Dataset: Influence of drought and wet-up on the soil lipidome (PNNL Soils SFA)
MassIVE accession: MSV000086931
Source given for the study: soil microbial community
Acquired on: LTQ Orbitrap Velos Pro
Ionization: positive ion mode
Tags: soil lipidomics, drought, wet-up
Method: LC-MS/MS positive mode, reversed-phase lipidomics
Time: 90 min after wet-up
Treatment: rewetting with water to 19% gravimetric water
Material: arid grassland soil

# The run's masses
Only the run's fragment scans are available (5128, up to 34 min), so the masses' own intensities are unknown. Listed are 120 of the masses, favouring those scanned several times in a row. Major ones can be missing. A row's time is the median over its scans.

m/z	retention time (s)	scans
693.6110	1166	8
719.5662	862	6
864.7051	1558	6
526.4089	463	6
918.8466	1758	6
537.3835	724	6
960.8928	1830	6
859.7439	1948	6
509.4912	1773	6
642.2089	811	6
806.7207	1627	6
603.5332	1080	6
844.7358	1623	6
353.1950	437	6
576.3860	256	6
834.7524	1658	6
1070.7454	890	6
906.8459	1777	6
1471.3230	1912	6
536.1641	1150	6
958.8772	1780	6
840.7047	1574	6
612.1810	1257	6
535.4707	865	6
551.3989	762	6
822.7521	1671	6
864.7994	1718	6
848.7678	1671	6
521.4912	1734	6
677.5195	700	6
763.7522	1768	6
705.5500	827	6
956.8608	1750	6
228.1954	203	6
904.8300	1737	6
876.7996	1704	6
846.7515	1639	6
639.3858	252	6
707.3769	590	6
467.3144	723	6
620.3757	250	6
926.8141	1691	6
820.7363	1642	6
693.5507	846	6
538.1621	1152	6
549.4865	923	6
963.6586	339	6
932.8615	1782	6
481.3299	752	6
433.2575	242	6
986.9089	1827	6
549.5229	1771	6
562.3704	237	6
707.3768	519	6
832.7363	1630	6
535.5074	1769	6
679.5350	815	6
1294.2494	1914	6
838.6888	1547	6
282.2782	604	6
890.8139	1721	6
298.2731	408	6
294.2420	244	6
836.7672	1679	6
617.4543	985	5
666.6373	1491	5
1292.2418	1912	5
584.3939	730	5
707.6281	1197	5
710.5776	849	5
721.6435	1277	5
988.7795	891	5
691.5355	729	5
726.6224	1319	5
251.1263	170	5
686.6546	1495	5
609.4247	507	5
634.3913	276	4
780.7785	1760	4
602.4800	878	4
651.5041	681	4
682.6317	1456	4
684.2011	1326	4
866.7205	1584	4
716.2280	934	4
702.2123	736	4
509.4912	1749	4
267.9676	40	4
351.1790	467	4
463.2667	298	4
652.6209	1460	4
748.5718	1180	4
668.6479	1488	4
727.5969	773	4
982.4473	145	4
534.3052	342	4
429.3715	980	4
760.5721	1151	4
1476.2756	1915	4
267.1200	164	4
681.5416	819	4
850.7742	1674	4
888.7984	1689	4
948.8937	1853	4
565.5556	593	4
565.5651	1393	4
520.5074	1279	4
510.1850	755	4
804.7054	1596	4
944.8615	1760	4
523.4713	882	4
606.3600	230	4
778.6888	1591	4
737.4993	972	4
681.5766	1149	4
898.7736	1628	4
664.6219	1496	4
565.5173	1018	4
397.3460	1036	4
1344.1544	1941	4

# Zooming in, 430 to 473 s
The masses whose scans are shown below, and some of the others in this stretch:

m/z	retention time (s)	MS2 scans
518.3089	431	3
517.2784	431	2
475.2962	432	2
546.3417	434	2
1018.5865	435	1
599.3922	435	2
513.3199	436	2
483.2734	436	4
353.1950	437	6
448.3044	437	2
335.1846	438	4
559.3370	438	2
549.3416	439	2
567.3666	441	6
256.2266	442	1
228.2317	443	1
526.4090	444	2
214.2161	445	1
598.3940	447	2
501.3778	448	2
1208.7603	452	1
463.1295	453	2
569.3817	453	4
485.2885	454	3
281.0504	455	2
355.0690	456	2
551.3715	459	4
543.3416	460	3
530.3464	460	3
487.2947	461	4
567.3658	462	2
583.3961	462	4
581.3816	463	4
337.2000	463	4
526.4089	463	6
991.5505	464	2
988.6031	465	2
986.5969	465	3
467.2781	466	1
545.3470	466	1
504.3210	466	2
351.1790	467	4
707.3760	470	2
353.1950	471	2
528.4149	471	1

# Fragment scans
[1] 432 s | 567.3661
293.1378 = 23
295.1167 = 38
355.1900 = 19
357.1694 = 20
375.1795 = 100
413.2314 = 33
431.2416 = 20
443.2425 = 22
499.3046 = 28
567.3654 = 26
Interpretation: Likely formula C35H50O6 ([M+H]+, ion C35H51O6+).
Annotated peaks:
  293.1378 C16H21O5+
  295.1167 C15H19O6+
  355.1900 C22H27O4+
  357.1694 C21H25O5+
  375.1795 C21H27O6+
  413.2314 C25H33O5+
  431.2416 C25H35O6+
  443.2425 C26H35O6+
  499.3046 C30H43O6+ loss of C5H8
  567.3654 precursor

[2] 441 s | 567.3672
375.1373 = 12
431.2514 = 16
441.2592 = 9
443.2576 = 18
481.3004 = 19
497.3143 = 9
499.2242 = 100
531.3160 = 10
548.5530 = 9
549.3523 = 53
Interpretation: The ion is C35H51O6+. This scan alone may not settle the call. Much of the strong signal is not assigned to this ion.

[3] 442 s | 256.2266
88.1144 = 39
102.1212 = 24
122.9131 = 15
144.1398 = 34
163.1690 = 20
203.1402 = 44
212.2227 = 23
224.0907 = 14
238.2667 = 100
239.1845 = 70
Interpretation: Best ion formula, uncertain: C15H30NO2+. Much of the strong signal is not assigned to this ion.

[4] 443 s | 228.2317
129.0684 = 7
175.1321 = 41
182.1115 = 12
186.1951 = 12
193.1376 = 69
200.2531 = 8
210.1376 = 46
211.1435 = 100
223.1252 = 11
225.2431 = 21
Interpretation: Best ion formula, uncertain: C14H30NO+. This scan alone may not settle the call. Much of the strong signal is not assigned to this ion.

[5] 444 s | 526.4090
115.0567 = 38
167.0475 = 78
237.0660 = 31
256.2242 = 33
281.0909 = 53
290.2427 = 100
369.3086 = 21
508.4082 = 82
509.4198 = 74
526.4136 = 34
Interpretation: Best ion formula, uncertain: C30H56NO6+. This scan alone may not settle the call.

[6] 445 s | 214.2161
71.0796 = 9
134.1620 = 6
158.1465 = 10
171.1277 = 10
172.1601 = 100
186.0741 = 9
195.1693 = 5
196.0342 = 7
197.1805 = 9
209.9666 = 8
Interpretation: Best ion formula, uncertain: C13H28NO+. This scan alone may not settle the call. Much of the strong signal is not assigned to this ion.

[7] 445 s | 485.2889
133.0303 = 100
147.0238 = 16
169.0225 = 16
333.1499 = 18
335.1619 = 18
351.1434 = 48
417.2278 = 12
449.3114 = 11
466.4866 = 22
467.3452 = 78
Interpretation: Losses from the precursor: HCl to 449.3114, C5H8 to 417.2278. No formula scored well. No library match.

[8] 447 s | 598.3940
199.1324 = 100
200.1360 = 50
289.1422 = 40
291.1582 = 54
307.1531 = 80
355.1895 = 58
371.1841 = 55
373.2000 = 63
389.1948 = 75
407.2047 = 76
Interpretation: The ion is C32H56NO9+. This scan alone may not settle the call. Much of the strong signal is not assigned to this ion.

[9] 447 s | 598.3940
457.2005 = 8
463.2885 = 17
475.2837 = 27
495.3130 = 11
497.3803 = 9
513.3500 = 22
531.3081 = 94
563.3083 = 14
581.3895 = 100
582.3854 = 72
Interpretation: The ion is C32H56NO9+. This scan alone may not settle the call. Much of the strong signal is not assigned to this ion.

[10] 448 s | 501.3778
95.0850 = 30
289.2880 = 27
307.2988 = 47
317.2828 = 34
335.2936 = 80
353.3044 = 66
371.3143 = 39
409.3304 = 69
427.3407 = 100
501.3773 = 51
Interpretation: Ranked ion formulas (unconfirmed): C28H53O7+, score 0.87; C29H49N4O3+, score 0.12. Top candidate: [M+H]+ of C28H52O7. If C28H53O7+: peaks explained: 427.3407 C25H47O5+, 409.3304 C25H45O4+, 371.3143 C22H43O4+, 353.3044 C22H41O3+, 335.2936 C22H39O2+, 307.2988 C21H39O+, 289.2880 C21H37+, 95.0850 C7H11+. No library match.

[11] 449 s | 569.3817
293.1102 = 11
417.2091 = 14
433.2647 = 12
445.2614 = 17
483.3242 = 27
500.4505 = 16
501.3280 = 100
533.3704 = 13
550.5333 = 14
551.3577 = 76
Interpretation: Best ion formula, uncertain: C35H53O6+. This scan alone may not settle the call. Much of the strong signal is not assigned to this ion.

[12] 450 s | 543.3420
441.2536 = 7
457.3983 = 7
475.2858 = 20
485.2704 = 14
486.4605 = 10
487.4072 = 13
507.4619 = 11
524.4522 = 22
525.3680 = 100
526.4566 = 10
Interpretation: Best ion formula, uncertain: C31H47N2O6+. This scan alone may not settle the call. Much of the strong signal is not assigned to this ion.

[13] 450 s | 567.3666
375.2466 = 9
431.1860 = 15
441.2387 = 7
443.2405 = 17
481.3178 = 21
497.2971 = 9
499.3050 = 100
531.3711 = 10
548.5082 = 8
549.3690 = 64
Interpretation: Likely formula C35H50O6 ([M+H]+, ion C35H51O6+). This scan alone may not settle the call.
Annotated peaks:
  443.2405 C26H35O6+
  499.3050 C30H43O6+ loss of C5H8

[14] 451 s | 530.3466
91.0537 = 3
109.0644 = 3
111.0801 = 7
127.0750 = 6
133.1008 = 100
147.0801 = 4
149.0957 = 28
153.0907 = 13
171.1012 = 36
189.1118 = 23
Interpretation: Likely formula C31H44O6 ([M+NH4]+, ion C31H48NO6+). Class: Benzene and substituted derivatives.
Annotated peaks:
  111.0801 C7H11O+
  127.0750 C7H11O2+
  133.1008 C10H13+
  149.0957 C10H13O+
  153.0907 C9H13O2+
  171.1012 C9H15O3+
  189.1118 C9H17O4+

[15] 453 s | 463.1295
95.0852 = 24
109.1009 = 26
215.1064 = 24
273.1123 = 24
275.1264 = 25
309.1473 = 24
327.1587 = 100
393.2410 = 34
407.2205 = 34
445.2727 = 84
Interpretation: Low-mass fragments fit 109.1009 C8H13+, 95.0852 C7H11+. No formula scored well. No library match.

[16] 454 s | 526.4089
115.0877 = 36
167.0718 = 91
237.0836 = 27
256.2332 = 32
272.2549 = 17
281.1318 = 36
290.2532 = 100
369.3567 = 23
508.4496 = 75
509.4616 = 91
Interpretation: Best ion formula, uncertain: C30H56NO6+. This scan alone may not settle the call. Much of the strong signal is not assigned to this ion.

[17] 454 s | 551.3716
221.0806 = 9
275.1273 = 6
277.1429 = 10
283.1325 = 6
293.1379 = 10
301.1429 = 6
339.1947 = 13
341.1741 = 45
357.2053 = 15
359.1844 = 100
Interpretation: Likely formula C35H50O5 ([M+H]+, ion C35H51O5+). Class: Prenol lipids.
Annotated peaks:
  221.0806 C12H13O4+
  275.1273 C16H19O4+
  277.1429 C16H21O4+
  283.1325 C18H19O3+
  293.1379 C16H21O5+
  301.1429 C18H21O4+
  339.1947 C22H27O3+
  341.1741 C21H25O4+
  357.2053 C22H29O4+
  359.1844 C21H27O5+

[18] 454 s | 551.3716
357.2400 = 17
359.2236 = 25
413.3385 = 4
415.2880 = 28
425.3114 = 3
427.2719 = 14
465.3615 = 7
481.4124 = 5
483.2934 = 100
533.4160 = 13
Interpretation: Best ion formula, uncertain: C35H51O5+. This scan alone may not settle the call. Much of the strong signal is not assigned to this ion.

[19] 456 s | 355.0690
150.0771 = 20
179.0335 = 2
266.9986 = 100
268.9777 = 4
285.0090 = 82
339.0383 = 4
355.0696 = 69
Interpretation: Likely siloxane background ion.

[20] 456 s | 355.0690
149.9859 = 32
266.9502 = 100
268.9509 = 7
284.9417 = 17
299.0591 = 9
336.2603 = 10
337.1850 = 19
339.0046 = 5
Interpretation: Likely siloxane background ion. This scan alone may not settle the call.

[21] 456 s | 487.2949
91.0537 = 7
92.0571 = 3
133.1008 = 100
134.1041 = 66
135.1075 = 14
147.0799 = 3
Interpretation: Low-mass fragments fit 133.1008 C10H13+, 91.0537 C7H7+. Ranked ion formulas (unconfirmed): C31H39N2O3+, score 0.20. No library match.

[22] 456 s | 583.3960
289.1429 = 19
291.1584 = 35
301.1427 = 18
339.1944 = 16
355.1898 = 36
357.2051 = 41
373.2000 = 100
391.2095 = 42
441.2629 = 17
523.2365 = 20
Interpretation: Ranked ion formulas (unconfirmed): C36H55O6+, score 0.24. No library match.

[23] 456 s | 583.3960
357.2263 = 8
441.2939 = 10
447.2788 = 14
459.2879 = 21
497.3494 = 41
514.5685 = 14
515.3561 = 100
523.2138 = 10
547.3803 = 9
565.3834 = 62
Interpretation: Best ion formula, uncertain: C32H51N6O4+.
Chance of each structure for C32H50N6O4 [M+H]+:
  NCCCCC(NC(=O)C(CO)NC(=O)Cc1ccc(CCCCn2ccnc2)cc1)C(=O)NCCC1CCCCC1: 32%
  not listed: 68%
Annotated peaks:
  357.2263 C20H29N4O2+
  441.2939 C24H37N6O2+
  515.3561 C29H47N4O4+ loss of C3H4N2
  565.3834 C32H49N6O3+ loss of H2O

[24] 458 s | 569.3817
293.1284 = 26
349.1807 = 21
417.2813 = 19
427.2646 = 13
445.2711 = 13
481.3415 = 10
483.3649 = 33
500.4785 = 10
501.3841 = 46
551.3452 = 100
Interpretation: The ion is C35H53O6+. This scan alone may not settle the call. Much of the strong signal is not assigned to this ion.

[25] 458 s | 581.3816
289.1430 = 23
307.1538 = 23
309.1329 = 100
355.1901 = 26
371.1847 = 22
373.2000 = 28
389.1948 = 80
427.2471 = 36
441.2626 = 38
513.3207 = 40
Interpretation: Best ion formula, uncertain: C36H53O6+.
Annotated peaks:
  289.1430 C17H21O4+
  307.1538 C17H23O5+
  309.1329 C16H21O6+
  355.1901 C22H27O4+
  371.1847 C22H27O5+
  373.2000 C22H29O5+
  389.1948 C22H29O6+
  427.2471 C26H35O5+
  441.2626 C27H37O5+
  513.3207 C31H45O6+ loss of C5H8

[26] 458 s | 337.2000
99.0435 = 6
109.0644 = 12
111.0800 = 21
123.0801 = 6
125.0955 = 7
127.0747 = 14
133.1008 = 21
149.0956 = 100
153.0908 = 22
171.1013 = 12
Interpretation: Best ion formula, uncertain: C19H29O5+. This spectrum alone may not be enough to confirm it.
Annotated peaks:
  99.0435 C5H7O2+
  109.0644 C7H9O+
  111.0800 C7H11O+
  123.0801 C8H11O+
  125.0955 C8H13O+
  127.0747 C7H11O2+
  133.1008 C10H13+
  149.0956 C10H13O+
  153.0908 C9H13O2+
  171.1013 C9H15O3+

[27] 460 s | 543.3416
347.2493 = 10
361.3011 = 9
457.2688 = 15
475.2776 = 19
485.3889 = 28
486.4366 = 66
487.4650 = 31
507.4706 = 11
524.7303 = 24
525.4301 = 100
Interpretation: Best ion formula, uncertain: C31H47N2O6+. This scan alone may not settle the call. Much of the strong signal is not assigned to this ion.

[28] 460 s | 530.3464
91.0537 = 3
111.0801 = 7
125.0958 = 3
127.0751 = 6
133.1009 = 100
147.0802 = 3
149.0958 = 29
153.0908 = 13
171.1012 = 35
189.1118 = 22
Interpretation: Likely formula C31H44O6 ([M+NH4]+, ion C31H48NO6+).
Annotated peaks:
  111.0801 C7H11O+
  127.0751 C7H11O2+
  133.1009 C10H13+
  149.0958 C10H13O+
  153.0908 C9H13O2+
  171.1012 C9H15O3+
  189.1118 C9H17O4+

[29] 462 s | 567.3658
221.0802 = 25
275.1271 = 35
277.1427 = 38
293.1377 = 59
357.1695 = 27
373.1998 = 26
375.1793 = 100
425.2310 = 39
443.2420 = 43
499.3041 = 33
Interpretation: Likely formula C35H50O6 ([M+H]+, ion C35H51O6+).
Annotated peaks:
  221.0802 C12H13O4+
  275.1271 C16H19O4+
  277.1427 C16H21O4+
  293.1377 C16H21O5+
  357.1695 C21H25O5+
  373.1998 C22H29O5+
  375.1793 C21H27O6+
  425.2310 C26H33O5+
  443.2420 C26H35O6+
  499.3041 C30H43O6+ loss of C5H8

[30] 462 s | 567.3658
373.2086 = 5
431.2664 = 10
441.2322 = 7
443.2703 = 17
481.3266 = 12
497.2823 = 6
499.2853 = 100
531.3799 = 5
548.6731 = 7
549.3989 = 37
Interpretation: The ion is C35H51O6+. This scan alone may not settle the call. Much of the strong signal is not assigned to this ion.

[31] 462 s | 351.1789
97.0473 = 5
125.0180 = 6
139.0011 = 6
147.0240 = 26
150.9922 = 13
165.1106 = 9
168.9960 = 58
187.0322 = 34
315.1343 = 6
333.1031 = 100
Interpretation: The ion is C19H27O6+. This scan alone may not settle the call. Much of the strong signal is not assigned to this ion.

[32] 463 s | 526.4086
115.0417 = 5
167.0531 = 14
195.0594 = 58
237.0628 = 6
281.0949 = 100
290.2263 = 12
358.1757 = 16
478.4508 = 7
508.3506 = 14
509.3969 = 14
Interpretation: The ion is C30H56NO6+. This scan alone may not settle the call.

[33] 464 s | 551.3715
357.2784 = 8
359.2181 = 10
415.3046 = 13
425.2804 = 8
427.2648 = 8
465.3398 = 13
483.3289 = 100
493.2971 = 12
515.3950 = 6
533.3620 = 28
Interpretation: Best ion formula, uncertain: C35H51O5+. This scan alone may not settle the call.

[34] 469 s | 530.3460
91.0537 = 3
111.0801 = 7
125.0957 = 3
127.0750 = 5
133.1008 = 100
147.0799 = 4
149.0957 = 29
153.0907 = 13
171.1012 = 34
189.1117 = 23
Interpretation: Likely formula C31H44O6 ([M+NH4]+, ion C31H48NO6+).
Annotated peaks:
  111.0801 C7H11O+
  127.0750 C7H11O2+
  133.1008 C10H13+
  149.0957 C10H13O+
  153.0907 C9H13O2+
  171.1012 C9H15O3+
  189.1117 C9H17O4+

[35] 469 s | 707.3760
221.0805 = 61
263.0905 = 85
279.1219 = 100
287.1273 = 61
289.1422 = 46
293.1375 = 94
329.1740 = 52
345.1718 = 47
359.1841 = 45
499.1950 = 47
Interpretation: Ranked ion formulas (unconfirmed): C33H59N2O12S+, score 0.13. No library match.

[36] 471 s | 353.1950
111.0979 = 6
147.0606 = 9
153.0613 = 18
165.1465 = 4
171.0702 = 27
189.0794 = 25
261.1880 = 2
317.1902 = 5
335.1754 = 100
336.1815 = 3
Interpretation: The ion is C19H29O6+. This scan alone may not settle the call. Much of the strong signal is not assigned to this ion.

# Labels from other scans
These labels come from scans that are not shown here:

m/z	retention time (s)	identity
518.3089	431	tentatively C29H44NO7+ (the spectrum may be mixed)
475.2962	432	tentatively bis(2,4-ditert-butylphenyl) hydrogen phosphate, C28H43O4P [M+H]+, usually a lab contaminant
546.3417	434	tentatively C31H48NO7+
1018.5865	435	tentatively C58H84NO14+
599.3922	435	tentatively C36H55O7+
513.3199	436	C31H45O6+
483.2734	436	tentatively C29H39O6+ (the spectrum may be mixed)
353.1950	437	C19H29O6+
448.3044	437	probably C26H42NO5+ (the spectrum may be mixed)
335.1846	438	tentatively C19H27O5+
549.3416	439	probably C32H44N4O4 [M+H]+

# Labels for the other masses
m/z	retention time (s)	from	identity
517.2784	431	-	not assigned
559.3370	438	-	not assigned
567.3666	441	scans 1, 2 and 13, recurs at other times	probably C35H50O6 [M+H]+ (perhaps background, or a peak's tail)
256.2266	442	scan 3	tentatively C15H30NO2+ (the spectrum may be mixed)
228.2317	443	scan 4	tentatively C14H30NO+ (the spectrum may be mixed)
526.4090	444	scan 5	tentatively C30H56NO6+
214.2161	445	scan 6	tentatively C13H28NO+ (the spectrum may be mixed)
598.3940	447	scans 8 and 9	probably C32H56NO9+ (the spectrum may be mixed)
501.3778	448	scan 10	not assigned
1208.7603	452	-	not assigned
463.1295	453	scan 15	not assigned
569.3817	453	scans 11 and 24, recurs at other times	tentatively C35H53O6+ (the spectrum may be mixed) (perhaps background, or a peak's tail)
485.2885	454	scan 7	not assigned
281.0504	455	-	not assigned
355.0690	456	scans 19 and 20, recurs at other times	probably a siloxane background ion (perhaps background, or a peak's tail)
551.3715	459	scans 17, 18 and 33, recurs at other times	probably C35H50O5 [M+H]+ (perhaps background, or a peak's tail)
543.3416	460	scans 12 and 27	tentatively C31H47N2O6+ (the spectrum may be mixed)
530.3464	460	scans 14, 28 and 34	probably C31H44O6 [M+NH4]+
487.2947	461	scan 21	not assigned
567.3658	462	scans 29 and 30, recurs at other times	probably C35H50O6 [M+H]+ (perhaps background, or a peak's tail)
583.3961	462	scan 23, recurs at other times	tentatively C32H51N6O4+ (perhaps background, or a peak's tail)
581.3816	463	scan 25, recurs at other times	tentatively C36H53O6+ (perhaps background, or a peak's tail)
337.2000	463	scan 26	tentatively C19H29O5+
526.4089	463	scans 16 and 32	tentatively C30H56NO6+ (the spectrum may be mixed)
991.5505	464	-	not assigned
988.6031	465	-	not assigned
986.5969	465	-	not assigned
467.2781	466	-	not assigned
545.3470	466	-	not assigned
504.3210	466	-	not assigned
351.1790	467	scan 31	probably C19H27O6+ (the spectrum may be mixed)
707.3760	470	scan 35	not assigned
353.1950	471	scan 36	probably C19H29O6+ (the spectrum may be mixed)
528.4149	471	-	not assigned